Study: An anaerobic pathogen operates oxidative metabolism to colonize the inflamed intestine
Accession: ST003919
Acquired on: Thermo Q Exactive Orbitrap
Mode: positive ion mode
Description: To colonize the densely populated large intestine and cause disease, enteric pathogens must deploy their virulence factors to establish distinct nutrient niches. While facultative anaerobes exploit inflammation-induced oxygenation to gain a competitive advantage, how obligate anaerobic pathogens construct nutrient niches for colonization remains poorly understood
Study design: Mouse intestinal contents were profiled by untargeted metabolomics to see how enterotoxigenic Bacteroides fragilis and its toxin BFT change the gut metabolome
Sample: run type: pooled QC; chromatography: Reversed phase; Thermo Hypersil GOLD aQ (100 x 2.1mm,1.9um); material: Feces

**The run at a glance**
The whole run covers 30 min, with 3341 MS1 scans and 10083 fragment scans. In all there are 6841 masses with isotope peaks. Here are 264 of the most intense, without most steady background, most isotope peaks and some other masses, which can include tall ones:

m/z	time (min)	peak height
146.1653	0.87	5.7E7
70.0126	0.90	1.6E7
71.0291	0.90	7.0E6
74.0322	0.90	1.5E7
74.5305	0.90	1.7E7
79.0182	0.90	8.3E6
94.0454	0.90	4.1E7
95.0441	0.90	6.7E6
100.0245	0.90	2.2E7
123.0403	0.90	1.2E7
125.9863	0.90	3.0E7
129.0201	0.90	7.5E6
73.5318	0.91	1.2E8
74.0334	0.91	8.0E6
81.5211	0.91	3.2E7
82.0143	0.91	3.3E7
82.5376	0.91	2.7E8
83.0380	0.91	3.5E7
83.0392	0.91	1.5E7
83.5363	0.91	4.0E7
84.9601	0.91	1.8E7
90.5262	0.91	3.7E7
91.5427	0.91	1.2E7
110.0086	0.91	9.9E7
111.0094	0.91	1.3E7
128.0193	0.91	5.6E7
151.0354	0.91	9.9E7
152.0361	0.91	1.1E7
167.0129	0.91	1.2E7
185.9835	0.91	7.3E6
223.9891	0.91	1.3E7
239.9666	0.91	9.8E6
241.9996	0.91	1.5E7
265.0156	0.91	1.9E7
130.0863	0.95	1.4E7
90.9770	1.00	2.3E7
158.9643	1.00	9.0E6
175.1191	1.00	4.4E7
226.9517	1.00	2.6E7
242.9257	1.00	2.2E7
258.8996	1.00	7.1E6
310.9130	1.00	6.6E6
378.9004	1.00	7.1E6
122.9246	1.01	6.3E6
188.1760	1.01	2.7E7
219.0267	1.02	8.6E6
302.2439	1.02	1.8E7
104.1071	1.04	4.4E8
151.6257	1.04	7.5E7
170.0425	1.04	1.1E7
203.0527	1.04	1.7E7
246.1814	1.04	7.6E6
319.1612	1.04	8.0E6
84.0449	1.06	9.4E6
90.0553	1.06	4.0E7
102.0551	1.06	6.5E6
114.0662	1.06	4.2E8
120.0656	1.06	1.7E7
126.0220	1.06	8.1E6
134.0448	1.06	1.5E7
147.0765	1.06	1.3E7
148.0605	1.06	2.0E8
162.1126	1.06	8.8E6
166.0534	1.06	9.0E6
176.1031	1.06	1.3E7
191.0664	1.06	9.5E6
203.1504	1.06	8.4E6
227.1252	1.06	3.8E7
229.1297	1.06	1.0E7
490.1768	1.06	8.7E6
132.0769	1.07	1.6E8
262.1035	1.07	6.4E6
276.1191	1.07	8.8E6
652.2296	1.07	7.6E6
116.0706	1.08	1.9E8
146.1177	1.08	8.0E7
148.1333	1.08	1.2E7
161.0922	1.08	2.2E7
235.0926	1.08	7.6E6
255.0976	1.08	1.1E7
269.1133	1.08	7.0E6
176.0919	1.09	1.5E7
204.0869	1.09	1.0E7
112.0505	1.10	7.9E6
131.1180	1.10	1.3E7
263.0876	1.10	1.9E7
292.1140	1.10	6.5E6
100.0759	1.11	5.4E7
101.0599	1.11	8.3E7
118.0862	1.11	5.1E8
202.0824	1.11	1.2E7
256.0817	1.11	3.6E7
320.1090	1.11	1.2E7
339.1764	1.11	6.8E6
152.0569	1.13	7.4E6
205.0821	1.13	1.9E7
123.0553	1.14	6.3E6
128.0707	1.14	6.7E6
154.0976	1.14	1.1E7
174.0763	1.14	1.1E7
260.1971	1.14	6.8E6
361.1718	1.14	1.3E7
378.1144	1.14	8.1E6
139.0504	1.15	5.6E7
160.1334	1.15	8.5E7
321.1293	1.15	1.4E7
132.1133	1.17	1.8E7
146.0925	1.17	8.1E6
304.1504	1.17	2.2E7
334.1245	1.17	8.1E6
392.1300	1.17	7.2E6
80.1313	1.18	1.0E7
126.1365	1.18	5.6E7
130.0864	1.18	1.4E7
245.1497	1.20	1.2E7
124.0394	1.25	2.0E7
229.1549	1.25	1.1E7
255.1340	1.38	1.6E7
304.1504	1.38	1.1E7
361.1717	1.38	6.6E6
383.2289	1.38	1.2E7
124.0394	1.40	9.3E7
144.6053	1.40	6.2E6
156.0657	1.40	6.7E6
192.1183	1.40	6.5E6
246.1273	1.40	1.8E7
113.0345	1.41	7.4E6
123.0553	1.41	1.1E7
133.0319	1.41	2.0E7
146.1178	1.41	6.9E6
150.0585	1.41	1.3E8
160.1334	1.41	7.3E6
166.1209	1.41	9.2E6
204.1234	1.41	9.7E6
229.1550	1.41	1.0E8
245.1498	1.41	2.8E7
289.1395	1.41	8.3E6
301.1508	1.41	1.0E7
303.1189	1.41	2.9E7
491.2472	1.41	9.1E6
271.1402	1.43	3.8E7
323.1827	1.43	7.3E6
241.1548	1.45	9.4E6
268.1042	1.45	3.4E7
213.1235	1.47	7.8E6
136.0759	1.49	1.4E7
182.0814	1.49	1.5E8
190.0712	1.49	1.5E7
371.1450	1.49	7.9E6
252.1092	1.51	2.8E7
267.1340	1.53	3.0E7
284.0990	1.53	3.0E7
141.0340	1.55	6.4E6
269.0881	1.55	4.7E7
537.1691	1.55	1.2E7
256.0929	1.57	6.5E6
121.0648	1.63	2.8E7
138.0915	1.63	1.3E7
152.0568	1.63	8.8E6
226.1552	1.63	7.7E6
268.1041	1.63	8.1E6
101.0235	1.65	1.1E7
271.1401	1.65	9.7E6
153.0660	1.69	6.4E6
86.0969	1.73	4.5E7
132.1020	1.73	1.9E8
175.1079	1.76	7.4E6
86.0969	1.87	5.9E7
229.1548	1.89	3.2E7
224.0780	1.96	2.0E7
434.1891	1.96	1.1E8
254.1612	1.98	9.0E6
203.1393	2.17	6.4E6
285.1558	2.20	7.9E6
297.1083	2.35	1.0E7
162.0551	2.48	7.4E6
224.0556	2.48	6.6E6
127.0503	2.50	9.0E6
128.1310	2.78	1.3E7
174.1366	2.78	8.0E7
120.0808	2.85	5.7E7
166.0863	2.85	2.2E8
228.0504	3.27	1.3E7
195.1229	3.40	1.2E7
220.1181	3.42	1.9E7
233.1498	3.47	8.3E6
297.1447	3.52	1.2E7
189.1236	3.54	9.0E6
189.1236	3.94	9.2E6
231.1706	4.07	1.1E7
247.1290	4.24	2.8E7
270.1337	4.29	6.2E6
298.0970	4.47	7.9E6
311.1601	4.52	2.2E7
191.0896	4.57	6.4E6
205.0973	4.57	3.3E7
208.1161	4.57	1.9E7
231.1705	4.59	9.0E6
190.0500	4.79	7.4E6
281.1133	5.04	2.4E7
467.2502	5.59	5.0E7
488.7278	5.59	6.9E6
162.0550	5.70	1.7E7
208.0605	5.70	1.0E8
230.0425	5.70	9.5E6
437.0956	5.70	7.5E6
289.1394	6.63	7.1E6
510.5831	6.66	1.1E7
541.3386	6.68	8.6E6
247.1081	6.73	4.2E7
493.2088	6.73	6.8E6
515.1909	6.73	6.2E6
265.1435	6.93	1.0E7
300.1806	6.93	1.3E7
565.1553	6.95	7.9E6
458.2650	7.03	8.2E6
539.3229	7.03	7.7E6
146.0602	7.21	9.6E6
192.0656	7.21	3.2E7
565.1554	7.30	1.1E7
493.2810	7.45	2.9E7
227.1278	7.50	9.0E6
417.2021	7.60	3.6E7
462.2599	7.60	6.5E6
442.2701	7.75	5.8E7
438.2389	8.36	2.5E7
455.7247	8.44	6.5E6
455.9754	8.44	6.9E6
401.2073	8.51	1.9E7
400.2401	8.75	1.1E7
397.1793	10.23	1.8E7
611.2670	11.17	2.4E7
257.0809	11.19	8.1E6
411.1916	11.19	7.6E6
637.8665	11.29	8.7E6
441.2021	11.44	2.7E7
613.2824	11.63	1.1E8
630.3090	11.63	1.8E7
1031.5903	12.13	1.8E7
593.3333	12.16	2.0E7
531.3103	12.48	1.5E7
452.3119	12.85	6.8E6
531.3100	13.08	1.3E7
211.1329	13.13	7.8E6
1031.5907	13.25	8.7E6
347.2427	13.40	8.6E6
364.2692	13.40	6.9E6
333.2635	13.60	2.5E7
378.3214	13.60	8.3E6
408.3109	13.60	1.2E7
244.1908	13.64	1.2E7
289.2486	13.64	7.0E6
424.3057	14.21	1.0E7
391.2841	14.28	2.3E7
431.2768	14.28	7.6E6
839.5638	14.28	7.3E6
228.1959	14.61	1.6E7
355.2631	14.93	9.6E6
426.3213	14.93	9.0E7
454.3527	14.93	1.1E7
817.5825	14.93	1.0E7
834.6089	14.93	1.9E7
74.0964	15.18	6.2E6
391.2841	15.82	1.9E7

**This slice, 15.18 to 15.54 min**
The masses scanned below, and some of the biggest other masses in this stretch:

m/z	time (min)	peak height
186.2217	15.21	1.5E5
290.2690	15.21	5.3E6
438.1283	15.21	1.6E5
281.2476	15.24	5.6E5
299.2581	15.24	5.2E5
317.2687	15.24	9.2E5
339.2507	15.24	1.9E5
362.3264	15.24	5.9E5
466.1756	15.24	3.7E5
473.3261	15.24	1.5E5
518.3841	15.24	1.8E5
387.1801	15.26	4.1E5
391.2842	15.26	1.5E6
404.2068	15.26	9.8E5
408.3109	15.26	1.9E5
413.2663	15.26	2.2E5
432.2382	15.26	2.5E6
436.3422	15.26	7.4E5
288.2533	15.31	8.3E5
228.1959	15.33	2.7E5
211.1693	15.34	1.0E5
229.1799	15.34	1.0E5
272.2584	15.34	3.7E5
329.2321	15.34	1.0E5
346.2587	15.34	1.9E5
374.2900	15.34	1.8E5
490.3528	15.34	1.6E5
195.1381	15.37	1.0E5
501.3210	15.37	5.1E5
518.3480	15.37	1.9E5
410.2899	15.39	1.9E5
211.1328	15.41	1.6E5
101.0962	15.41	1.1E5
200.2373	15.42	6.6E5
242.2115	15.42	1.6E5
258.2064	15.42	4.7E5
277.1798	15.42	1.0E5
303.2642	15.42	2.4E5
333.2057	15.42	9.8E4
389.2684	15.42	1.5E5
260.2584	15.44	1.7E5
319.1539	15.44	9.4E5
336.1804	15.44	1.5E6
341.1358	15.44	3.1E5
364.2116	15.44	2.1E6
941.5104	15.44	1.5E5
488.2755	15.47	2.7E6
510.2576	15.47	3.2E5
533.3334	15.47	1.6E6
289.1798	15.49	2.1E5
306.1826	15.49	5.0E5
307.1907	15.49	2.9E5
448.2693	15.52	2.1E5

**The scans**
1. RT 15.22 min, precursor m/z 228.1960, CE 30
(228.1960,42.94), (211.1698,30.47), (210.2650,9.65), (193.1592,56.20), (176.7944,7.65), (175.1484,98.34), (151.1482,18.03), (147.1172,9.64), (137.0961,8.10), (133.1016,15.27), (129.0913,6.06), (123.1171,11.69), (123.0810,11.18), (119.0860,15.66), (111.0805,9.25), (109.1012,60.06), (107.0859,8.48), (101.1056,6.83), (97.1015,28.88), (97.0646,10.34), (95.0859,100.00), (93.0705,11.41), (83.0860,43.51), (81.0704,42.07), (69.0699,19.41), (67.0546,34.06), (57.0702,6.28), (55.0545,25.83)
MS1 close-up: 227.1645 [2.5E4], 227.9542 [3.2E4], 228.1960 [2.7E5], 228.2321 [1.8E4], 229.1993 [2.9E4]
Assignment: Ion formula C13H26NO2+; adduct and structure open.
Annotated peaks:
55.0545 C4H7+
57.0702 C4H9+
67.0546 C5H7+
69.0699 C5H9+
81.0704 C6H9+
83.0860 C6H11+
93.0705 C7H9+
95.0859 C7H11+
97.0646 C6H9O+
97.1015 C7H13+
107.0859 C8H11+
109.1012 C8H13+
111.0805 C7H11O+
119.0860 C9H11+
123.0810 C8H11O+
123.1171 C9H15+
129.0913 C7H13O2+ loss of C6H13N
133.1016 C10H13+
147.1172 C11H15+
151.1482 C11H19+ loss of C2H7NO2
175.1484 C13H19+ loss of 2 H2O + NH3
193.1592 C13H21O+ loss of H2O + NH3
211.1698 C13H23O2+ loss of NH3
228.1960 precursor

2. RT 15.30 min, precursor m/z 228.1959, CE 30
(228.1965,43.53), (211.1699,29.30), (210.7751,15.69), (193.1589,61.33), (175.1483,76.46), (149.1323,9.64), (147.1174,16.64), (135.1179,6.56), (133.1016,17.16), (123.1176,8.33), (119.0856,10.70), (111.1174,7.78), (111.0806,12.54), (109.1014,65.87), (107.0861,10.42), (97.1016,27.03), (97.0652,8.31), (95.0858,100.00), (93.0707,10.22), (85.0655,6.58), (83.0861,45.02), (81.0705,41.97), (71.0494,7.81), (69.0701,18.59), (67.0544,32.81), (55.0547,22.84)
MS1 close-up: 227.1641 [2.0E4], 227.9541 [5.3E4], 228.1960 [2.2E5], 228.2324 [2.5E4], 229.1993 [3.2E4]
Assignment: Ion formula C13H26NO2+; adduct and structure open.
Annotated peaks:
55.0547 C4H7+
67.0544 C5H7+
69.0701 C5H9+
71.0494 C4H7O+
81.0705 C6H9+
83.0861 C6H11+
85.0655 C5H9O+
93.0707 C7H9+
95.0858 C7H11+
97.0652 C6H9O+
97.1016 C7H13+
107.0861 C8H11+
109.1014 C8H13+
111.0806 C7H11O+
111.1174 C8H15+
119.0856 C9H11+
123.1176 C9H15+
133.1016 C10H13+
135.1179 C10H15+
147.1174 C11H15+
149.1323 C11H17+
175.1483 C13H19+ loss of 2 H2O + NH3
193.1589 C13H21O+ loss of H2O + NH3
211.1699 C13H23O2+ loss of NH3
228.1965 precursor

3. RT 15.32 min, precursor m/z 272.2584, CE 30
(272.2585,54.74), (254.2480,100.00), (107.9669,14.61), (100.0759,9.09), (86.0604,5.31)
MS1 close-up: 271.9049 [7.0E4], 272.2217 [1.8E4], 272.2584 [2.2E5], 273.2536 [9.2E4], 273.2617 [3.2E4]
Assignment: C16H34NO2+; most likely C16H33NO2 as [M+H]+. No structure assigned.
Candidates for C16H33NO2 [M+H]+, with the chance of each:
11% CCCCCCCCCCCCN1CCOC(O)C1 (in silico)
89% something else
Annotated peaks:
86.0604 C4H8NO+
100.0759 C5H10NO+
254.2480 C16H32NO+ loss of H2O
272.2585 precursor

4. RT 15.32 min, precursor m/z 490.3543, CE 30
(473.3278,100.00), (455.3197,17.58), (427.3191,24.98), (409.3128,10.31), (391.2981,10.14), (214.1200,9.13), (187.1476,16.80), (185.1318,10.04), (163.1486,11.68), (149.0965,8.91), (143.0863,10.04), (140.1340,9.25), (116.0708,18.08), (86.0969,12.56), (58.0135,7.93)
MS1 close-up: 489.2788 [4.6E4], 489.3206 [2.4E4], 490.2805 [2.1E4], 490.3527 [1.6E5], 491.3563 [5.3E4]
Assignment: C29H48NO5+; most likely C29H44O5 as [M+NH4]+. No structure assigned.
Annotated peaks:
143.0863 C11H11+
149.0965 C10H13O+
163.1486 C12H19+
185.1318 C14H17+
187.1476 C14H19+
473.3278 C29H45O5+ loss of NH3

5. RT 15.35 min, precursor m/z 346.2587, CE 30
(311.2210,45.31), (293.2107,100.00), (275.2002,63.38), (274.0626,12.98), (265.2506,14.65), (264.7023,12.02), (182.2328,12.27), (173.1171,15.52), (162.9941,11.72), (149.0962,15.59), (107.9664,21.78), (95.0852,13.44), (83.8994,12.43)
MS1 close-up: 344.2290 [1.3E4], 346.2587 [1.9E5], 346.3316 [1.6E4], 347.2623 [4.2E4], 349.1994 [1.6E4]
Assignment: Ion formula probably C18H36NO5+.
Annotated peaks:
95.0852 C7H11+
149.0962 C10H13O+
173.1171 C9H17O3+
275.2002 C18H27O2+
293.2107 C18H29O3+ loss of 2 H2O + NH3
311.2210 C18H31O4+ loss of H2O + NH3

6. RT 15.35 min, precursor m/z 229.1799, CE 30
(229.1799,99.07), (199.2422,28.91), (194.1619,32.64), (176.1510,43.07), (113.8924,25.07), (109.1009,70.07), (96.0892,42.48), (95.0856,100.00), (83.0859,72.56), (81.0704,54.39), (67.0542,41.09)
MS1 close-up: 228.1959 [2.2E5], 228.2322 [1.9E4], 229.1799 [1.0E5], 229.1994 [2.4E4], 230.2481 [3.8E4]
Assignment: Ion formula C13H25O3+; adduct and structure open.
Annotated peaks:
67.0542 C5H7+
81.0704 C6H9+
83.0859 C6H11+
95.0856 C7H11+
109.1009 C8H13+
229.1799 precursor

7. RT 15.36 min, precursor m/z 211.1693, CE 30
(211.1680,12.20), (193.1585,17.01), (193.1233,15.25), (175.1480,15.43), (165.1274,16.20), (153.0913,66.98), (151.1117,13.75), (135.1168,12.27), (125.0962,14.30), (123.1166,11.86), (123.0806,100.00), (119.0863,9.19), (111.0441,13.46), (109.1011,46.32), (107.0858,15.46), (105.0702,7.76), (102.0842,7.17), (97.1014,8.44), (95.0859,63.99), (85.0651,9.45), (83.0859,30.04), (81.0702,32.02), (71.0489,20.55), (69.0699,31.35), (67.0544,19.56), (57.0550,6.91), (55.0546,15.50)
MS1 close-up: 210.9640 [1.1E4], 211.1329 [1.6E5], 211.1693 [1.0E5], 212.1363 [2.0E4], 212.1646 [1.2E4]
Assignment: Ion formula C13H23O2+; adduct and structure open.
Annotated peaks:
55.0546 C4H7+
67.0544 C5H7+
69.0699 C5H9+
71.0489 C4H7O+
81.0702 C6H9+
83.0859 C6H11+
85.0651 C5H9O+
95.0859 C7H11+
97.1014 C7H13+
105.0702 C8H9+
107.0858 C8H11+
109.1011 C8H13+
111.0441 C6H7O2+
123.0806 C8H11O+ loss of C5H12O
123.1166 C9H15+ loss of C4H8O2
125.0962 C8H13O+ loss of C5H10O
135.1168 C10H15+ loss of C3H8O2
151.1117 C10H15O+ loss of C3H8O
153.0913 C9H13O2+ loss of C4H10
165.1274 C11H17O+ loss of C2H6O
175.1480 C13H19+ loss of 2 H2O
193.1585 C13H21O+ loss of H2O
211.1680 precursor

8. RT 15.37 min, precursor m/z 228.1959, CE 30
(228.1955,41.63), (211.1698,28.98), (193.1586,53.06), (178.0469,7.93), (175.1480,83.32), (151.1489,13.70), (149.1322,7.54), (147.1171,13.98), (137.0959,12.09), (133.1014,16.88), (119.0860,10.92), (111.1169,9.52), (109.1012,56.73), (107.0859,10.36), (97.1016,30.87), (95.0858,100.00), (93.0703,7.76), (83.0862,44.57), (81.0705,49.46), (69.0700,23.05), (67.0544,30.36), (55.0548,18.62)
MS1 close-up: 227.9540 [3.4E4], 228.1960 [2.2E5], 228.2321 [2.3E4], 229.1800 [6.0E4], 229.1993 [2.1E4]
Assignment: Ion formula C13H26NO2+; adduct and structure open. Class: Fatty Acyls.
Annotated peaks:
55.0548 C4H7+
67.0544 C5H7+
69.0700 C5H9+
81.0705 C6H9+
83.0862 C6H11+
93.0703 C7H9+
95.0858 C7H11+
97.1016 C7H13+
107.0859 C8H11+
109.1012 C8H13+
111.1169 C8H15+
119.0860 C9H11+
133.1014 C10H13+
147.1171 C11H15+
149.1322 C11H17+
151.1489 C11H19+ loss of C2H7NO2
175.1480 C13H19+ loss of 2 H2O + NH3
193.1586 C13H21O+ loss of H2O + NH3
211.1698 C13H23O2+ loss of NH3
228.1955 precursor

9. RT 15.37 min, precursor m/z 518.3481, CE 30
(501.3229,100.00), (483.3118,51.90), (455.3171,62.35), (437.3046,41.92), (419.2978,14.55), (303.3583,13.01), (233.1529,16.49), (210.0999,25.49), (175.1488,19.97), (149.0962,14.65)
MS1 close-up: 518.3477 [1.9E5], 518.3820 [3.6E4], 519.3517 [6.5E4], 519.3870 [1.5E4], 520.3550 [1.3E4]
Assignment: C30H48NO6+; most likely C30H44O6 as [M+NH4]+. No structure assigned.
Annotated peaks:
149.0962 C10H13O+
175.1488 C13H19+
233.1529 C15H21O2+
437.3046 C29H41O3+
455.3171 C29H43O4+ loss of CH5NO2
483.3118 C30H43O5+ loss of H2O + NH3
501.3229 C30H45O6+ loss of NH3

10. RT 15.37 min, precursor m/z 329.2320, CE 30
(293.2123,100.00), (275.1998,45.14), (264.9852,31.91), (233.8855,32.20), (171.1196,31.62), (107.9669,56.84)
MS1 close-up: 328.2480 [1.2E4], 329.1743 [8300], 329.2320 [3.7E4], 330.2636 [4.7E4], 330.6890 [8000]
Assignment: Ion formula probably C18H33O5+.

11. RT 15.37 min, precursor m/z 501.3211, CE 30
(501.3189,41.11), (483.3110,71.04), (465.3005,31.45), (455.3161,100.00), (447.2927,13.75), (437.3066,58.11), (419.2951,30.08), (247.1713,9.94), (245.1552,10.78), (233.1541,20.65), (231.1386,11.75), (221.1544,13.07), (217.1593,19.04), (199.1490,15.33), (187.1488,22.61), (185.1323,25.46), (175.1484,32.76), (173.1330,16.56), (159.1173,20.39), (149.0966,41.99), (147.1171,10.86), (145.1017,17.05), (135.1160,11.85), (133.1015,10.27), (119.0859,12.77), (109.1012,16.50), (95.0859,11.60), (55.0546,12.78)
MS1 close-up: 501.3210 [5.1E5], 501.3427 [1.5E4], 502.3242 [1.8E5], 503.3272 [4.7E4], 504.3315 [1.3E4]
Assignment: Comes out with scan 9, and together they fit one molecule, C30H44O6, as [M+NH4]+ there and [M+H]+ here. That would make the ion C30H45O6+.
Annotated peaks:
55.0546 C4H7+
95.0859 C7H11+
109.1012 C8H13+
119.0859 C9H11+
133.1015 C10H13+
135.1160 C10H15+
145.1017 C11H13+
147.1171 C11H15+
149.0966 C10H13O+
159.1173 C12H15+
173.1330 C13H17+
175.1484 C13H19+
185.1323 C14H17+
187.1488 C14H19+
199.1490 C15H19+
217.1593 C15H21O+
221.1544 C14H21O2+
231.1386 C15H19O2+
233.1541 C15H21O2+
419.2951 C29H39O2+
437.3066 C29H41O3+ loss of CH2O2 + H2O
455.3161 C29H43O4+ loss of CH2O2
465.3005 C30H41O4+ loss of 2 H2O
483.3110 C30H43O5+ loss of H2O
501.3189 precursor

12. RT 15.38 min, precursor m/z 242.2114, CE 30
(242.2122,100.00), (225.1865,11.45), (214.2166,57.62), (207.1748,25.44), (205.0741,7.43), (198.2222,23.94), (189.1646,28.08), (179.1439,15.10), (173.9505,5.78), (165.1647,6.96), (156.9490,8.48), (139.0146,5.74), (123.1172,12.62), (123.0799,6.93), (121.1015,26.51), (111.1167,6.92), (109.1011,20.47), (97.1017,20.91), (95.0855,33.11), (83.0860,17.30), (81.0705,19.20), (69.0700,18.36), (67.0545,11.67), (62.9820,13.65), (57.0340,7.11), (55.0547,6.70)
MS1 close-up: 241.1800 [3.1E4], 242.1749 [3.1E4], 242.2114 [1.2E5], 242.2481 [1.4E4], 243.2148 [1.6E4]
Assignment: Ion formula C14H28NO2+; adduct and structure open.
Annotated peaks:
55.0547 C4H7+
57.0340 C3H5O+
67.0545 C5H7+
69.0700 C5H9+
81.0705 C6H9+
83.0860 C6H11+
95.0855 C7H11+
97.1017 C7H13+
109.1011 C8H13+
111.1167 C8H15+
121.1015 C9H13+
123.0799 C8H11O+
123.1172 C9H15+
165.1647 C12H21+ loss of C2H7NO2
179.1439 C12H19O+
189.1646 C14H21+ loss of 2 H2O + NH3
198.2222 C13H28N+ loss of CO2
207.1748 C14H23O+ loss of H2O + NH3
214.2166 C13H28NO+ loss of CO
242.2122 precursor

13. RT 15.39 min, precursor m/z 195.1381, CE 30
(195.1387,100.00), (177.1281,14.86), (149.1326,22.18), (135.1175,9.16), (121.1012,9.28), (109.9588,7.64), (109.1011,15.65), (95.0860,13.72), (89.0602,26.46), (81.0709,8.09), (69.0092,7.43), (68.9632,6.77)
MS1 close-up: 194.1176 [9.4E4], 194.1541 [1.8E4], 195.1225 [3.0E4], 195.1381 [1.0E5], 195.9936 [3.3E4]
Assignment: Ion formula C12H19O2+; adduct and structure open.
Annotated peaks:
81.0709 C6H9+
95.0860 C7H11+
109.1011 C8H13+ loss of C4H6O2
121.1012 C9H13+ loss of C3H6O2
135.1175 C10H15+ loss of C2H4O2
149.1326 C11H17+ loss of CH2O2
177.1281 C12H17O+ loss of H2O
195.1387 precursor

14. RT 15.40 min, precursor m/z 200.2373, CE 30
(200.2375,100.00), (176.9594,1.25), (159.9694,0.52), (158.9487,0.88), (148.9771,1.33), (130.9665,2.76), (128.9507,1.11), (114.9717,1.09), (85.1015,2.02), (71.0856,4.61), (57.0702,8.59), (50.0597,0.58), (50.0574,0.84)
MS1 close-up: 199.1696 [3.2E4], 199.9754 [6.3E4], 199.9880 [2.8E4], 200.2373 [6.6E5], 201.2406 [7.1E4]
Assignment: Ion formula C13H30N+; adduct and structure open.
Annotated peaks:
57.0702 C4H9+
71.0856 C5H11+
85.1015 C6H13+
200.2375 precursor

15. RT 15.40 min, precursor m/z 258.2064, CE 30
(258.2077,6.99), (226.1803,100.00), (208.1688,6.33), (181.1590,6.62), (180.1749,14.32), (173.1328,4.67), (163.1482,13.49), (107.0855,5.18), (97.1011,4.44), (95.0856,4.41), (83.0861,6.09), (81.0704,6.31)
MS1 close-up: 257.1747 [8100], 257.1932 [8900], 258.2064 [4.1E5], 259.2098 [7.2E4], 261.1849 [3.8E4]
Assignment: Ion formula C14H28NO3+; adduct and structure open.
Annotated peaks:
81.0704 C6H9+
83.0861 C6H11+
95.0856 C7H11+
97.1011 C7H13+
107.0855 C8H11+
163.1482 C12H19+
173.1328 C13H17+
180.1749 C12H22N+ loss of C2H6O3
181.1590 C12H21O+ loss of C2H7NO2
226.1803 C13H24NO2+ loss of CH4O
258.2077 precursor

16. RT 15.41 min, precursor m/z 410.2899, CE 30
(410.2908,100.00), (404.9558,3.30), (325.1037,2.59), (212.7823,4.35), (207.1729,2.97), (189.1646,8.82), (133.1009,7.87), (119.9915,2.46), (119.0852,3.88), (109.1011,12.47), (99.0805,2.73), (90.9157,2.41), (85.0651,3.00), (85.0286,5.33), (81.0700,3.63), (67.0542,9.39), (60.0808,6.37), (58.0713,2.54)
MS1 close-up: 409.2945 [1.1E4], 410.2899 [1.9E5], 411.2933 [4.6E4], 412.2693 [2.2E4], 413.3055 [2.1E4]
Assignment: Level 3: CAR 16:3;O | C23H39NO5 | [M+H]+.
Annotated peaks:
60.0808 C3H10N+
67.0542 C5H7+
81.0700 C6H9+
85.0286 C4H5O2+
85.0651 C5H9O+
99.0805 C6H11O+
109.1011 C8H13+
119.0852 C9H11+
133.1009 C10H13+
189.1646 C14H21+
410.2908 precursor

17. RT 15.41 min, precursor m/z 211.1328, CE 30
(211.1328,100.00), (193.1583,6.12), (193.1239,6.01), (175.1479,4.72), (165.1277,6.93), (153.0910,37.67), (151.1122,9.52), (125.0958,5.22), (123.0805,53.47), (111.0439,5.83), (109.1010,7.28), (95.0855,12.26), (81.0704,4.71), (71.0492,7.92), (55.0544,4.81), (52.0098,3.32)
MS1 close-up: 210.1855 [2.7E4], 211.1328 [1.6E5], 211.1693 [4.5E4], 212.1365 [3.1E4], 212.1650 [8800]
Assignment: Ion formula C12H19O3+; adduct and structure open.
Annotated peaks:
55.0544 C4H7+
71.0492 C4H7O+
81.0704 C6H9+
95.0855 C7H11+
109.1010 C8H13+
111.0439 C6H7O2+
123.0805 C8H11O+ loss of C4H8O2
125.0958 C8H13O+ loss of C4H6O2
151.1122 C10H15O+ loss of C2H4O2
153.0910 C9H13O2+ loss of C3H6O
165.1277 C11H17O+ loss of CH2O2
211.1328 precursor

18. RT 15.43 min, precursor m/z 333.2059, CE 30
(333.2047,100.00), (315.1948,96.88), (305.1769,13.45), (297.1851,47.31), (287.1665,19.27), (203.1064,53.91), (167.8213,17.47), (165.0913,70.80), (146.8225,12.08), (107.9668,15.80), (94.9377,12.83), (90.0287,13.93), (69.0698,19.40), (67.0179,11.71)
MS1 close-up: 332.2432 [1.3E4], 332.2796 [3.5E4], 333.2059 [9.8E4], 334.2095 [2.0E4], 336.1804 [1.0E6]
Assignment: Ion formula C20H29O4+; adduct and structure open.
Annotated peaks:
67.0179 C4H3O+
69.0698 C5H9+
165.0913 C10H13O2+
203.1064 C13H15O2+
297.1851 C20H25O2+ loss of 2 H2O
315.1948 C20H27O3+ loss of H2O
333.2047 precursor

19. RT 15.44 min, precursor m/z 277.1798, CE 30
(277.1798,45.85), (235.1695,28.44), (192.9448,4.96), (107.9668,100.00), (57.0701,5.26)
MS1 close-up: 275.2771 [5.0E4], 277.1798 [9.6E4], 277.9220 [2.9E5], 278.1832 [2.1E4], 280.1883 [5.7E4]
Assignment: Losses from the precursor: C2H2O to 235.1695. Low-mass fragments fit 57.0701 C4H9+.

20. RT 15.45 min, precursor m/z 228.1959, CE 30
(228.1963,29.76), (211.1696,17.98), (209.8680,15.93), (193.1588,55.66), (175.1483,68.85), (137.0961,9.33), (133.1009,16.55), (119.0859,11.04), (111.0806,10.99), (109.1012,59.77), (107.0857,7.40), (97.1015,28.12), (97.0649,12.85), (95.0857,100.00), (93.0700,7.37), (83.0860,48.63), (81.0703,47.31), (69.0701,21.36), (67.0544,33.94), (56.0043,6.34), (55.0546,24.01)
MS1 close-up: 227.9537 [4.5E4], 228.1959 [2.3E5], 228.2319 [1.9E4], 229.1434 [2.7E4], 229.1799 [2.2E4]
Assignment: Ion formula C13H26NO2+; adduct and structure open.
Annotated peaks:
55.0546 C4H7+
67.0544 C5H7+
69.0701 C5H9+
81.0703 C6H9+
83.0860 C6H11+
93.0700 C7H9+
95.0857 C7H11+
97.0649 C6H9O+
97.1015 C7H13+
107.0857 C8H11+
109.1012 C8H13+
111.0806 C7H11O+
119.0859 C9H11+
133.1009 C10H13+
175.1483 C13H19+ loss of 2 H2O + NH3
193.1588 C13H21O+ loss of H2O + NH3
211.1696 C13H23O2+ loss of NH3
228.1963 precursor

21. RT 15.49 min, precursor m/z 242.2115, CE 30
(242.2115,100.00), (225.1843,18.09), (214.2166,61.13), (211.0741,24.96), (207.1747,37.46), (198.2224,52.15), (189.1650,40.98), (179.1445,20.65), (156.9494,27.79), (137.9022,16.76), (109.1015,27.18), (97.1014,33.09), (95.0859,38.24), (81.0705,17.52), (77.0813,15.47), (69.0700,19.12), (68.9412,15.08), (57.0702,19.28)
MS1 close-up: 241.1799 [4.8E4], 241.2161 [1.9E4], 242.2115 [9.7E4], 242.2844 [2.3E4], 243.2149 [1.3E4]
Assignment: Ion formula C14H28NO2+; adduct and structure open.
Annotated peaks:
57.0702 C4H9+
69.0700 C5H9+
81.0705 C6H9+
95.0859 C7H11+
97.1014 C7H13+
109.1015 C8H13+
198.2224 C13H28N+ loss of CO2
207.1747 C14H23O+ loss of H2O + NH3
214.2166 C13H28NO+ loss of CO
225.1843 C14H25O2+ loss of NH3
242.2115 precursor

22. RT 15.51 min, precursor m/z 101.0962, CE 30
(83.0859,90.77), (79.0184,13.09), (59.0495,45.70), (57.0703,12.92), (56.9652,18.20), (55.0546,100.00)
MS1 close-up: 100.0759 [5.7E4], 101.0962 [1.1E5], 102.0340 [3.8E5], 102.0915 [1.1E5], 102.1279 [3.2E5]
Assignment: C6H13O+; most likely C6H12O as [M+H]+. No structure assigned.
Candidates for C6H12O [M+H]+, with the chance of each:
12% Ethyl isopropyl ketone, CCC(=O)C(C)C
3% Methyl isobutyl ketone, CC(=O)CC(C)C
85% something else
Annotated peaks:
55.0546 C4H7+ loss of C2H6O
57.0703 C4H9+ loss of C2H4O
59.0495 C3H7O+ loss of C3H6
83.0859 C6H11+ loss of H2O

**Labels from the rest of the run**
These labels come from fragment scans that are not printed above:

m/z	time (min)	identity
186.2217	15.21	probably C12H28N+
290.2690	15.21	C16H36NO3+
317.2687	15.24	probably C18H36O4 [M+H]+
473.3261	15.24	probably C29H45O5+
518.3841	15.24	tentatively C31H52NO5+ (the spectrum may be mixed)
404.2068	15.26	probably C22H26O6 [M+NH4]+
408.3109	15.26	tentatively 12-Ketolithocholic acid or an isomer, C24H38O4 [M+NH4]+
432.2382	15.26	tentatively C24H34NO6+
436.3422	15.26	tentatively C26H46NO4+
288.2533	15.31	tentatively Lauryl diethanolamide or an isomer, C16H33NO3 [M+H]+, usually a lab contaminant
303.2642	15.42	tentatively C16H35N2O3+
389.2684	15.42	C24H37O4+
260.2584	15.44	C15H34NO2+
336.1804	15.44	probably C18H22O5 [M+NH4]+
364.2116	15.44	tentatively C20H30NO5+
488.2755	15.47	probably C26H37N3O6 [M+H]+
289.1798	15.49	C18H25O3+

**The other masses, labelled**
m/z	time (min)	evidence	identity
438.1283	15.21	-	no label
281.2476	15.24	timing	probably [M+H-2H2O]+ of the molecule that gives 317.2687 (C18H36O4)
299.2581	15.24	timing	probably [M+H-H2O]+ of the molecule that gives 317.2687 (C18H36O4)
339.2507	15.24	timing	probably [M+Na]+ of the molecule that gives 317.2687 (C18H36O4)
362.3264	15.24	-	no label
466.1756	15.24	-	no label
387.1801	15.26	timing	probably [M+H]+ of the molecule that gives 404.2068 (C22H26O6)
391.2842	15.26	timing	probably [M+H]+ of the molecule that gives 408.3109 (tentatively 12-Ketolithocholic acid or an isomer)
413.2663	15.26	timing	probably [M+Na]+ of the molecule that gives 408.3109 (tentatively 12-Ketolithocholic acid or an isomer)
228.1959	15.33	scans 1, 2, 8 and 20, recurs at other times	C13H26NO2+ (perhaps background, or a peak's tail)
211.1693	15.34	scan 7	C13H23O2+
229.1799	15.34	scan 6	C13H25O3+
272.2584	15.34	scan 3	probably C16H33NO2 [M+H]+
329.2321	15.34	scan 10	tentatively C18H33O5+
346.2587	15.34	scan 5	tentatively C18H36NO5+
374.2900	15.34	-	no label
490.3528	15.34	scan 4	probably C29H44O5 [M+NH4]+
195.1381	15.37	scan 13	C12H19O2+
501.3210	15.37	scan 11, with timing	probably [M+H]+ of the molecule that gives 518.3480 (C30H44O6)
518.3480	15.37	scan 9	probably C30H44O6 [M+NH4]+
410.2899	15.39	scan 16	CAR 16:3;O, C23H39NO5 [M+H]+
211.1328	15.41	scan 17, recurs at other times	C12H19O3+ (perhaps background, or a peak's tail)
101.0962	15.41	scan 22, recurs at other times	probably C6H12O [M+H]+ (perhaps background, or a peak's tail)
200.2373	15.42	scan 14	C13H30N+
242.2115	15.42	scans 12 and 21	C14H28NO2+
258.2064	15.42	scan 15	C14H28NO3+
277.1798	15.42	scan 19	no label
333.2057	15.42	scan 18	C20H29O4+
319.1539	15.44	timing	probably [M+H]+ of the molecule that gives 336.1804 (C18H22O5)
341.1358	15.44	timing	probably [M+Na]+ of the molecule that gives 336.1804 (C18H22O5)
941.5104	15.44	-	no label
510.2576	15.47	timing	probably [M+Na]+ of the molecule that gives 488.2755 (C26H37N3O6)
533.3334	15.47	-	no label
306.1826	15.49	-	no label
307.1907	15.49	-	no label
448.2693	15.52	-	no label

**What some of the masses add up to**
- At 15.24 min, 4 masses probably come from one molecule, C18H36O4: 317.2687 [M+H]+, 339.2507 [M+Na]+, 299.2581 [M+H-H2O]+ and 281.2476 [M+H-2H2O]+.
- At 15.26 min, 3 masses probably come from one molecule, tentatively 12-Ketolithocholic acid or an isomer (C24H38O4): 408.3109 [M+NH4]+, 391.2842 [M+H]+ and 413.2663 [M+Na]+.
- At 15.26 min, 2 masses probably come from one molecule, C22H26O6: 404.2068 [M+NH4]+ and 387.1801 [M+H]+.
- At 15.37 min, 2 masses probably come from one molecule, C30H44O6: 518.3480 [M+NH4]+ and 501.3210 [M+H]+.
- At 15.44 min, 3 masses probably come from one molecule, C18H22O5: 336.1804 [M+NH4]+, 319.1539 [M+H]+ and 341.1358 [M+Na]+.
- At 15.47 min, 2 masses probably come from one molecule, C26H37N3O6: 488.2755 [M+H]+ and 510.2576 [M+Na]+.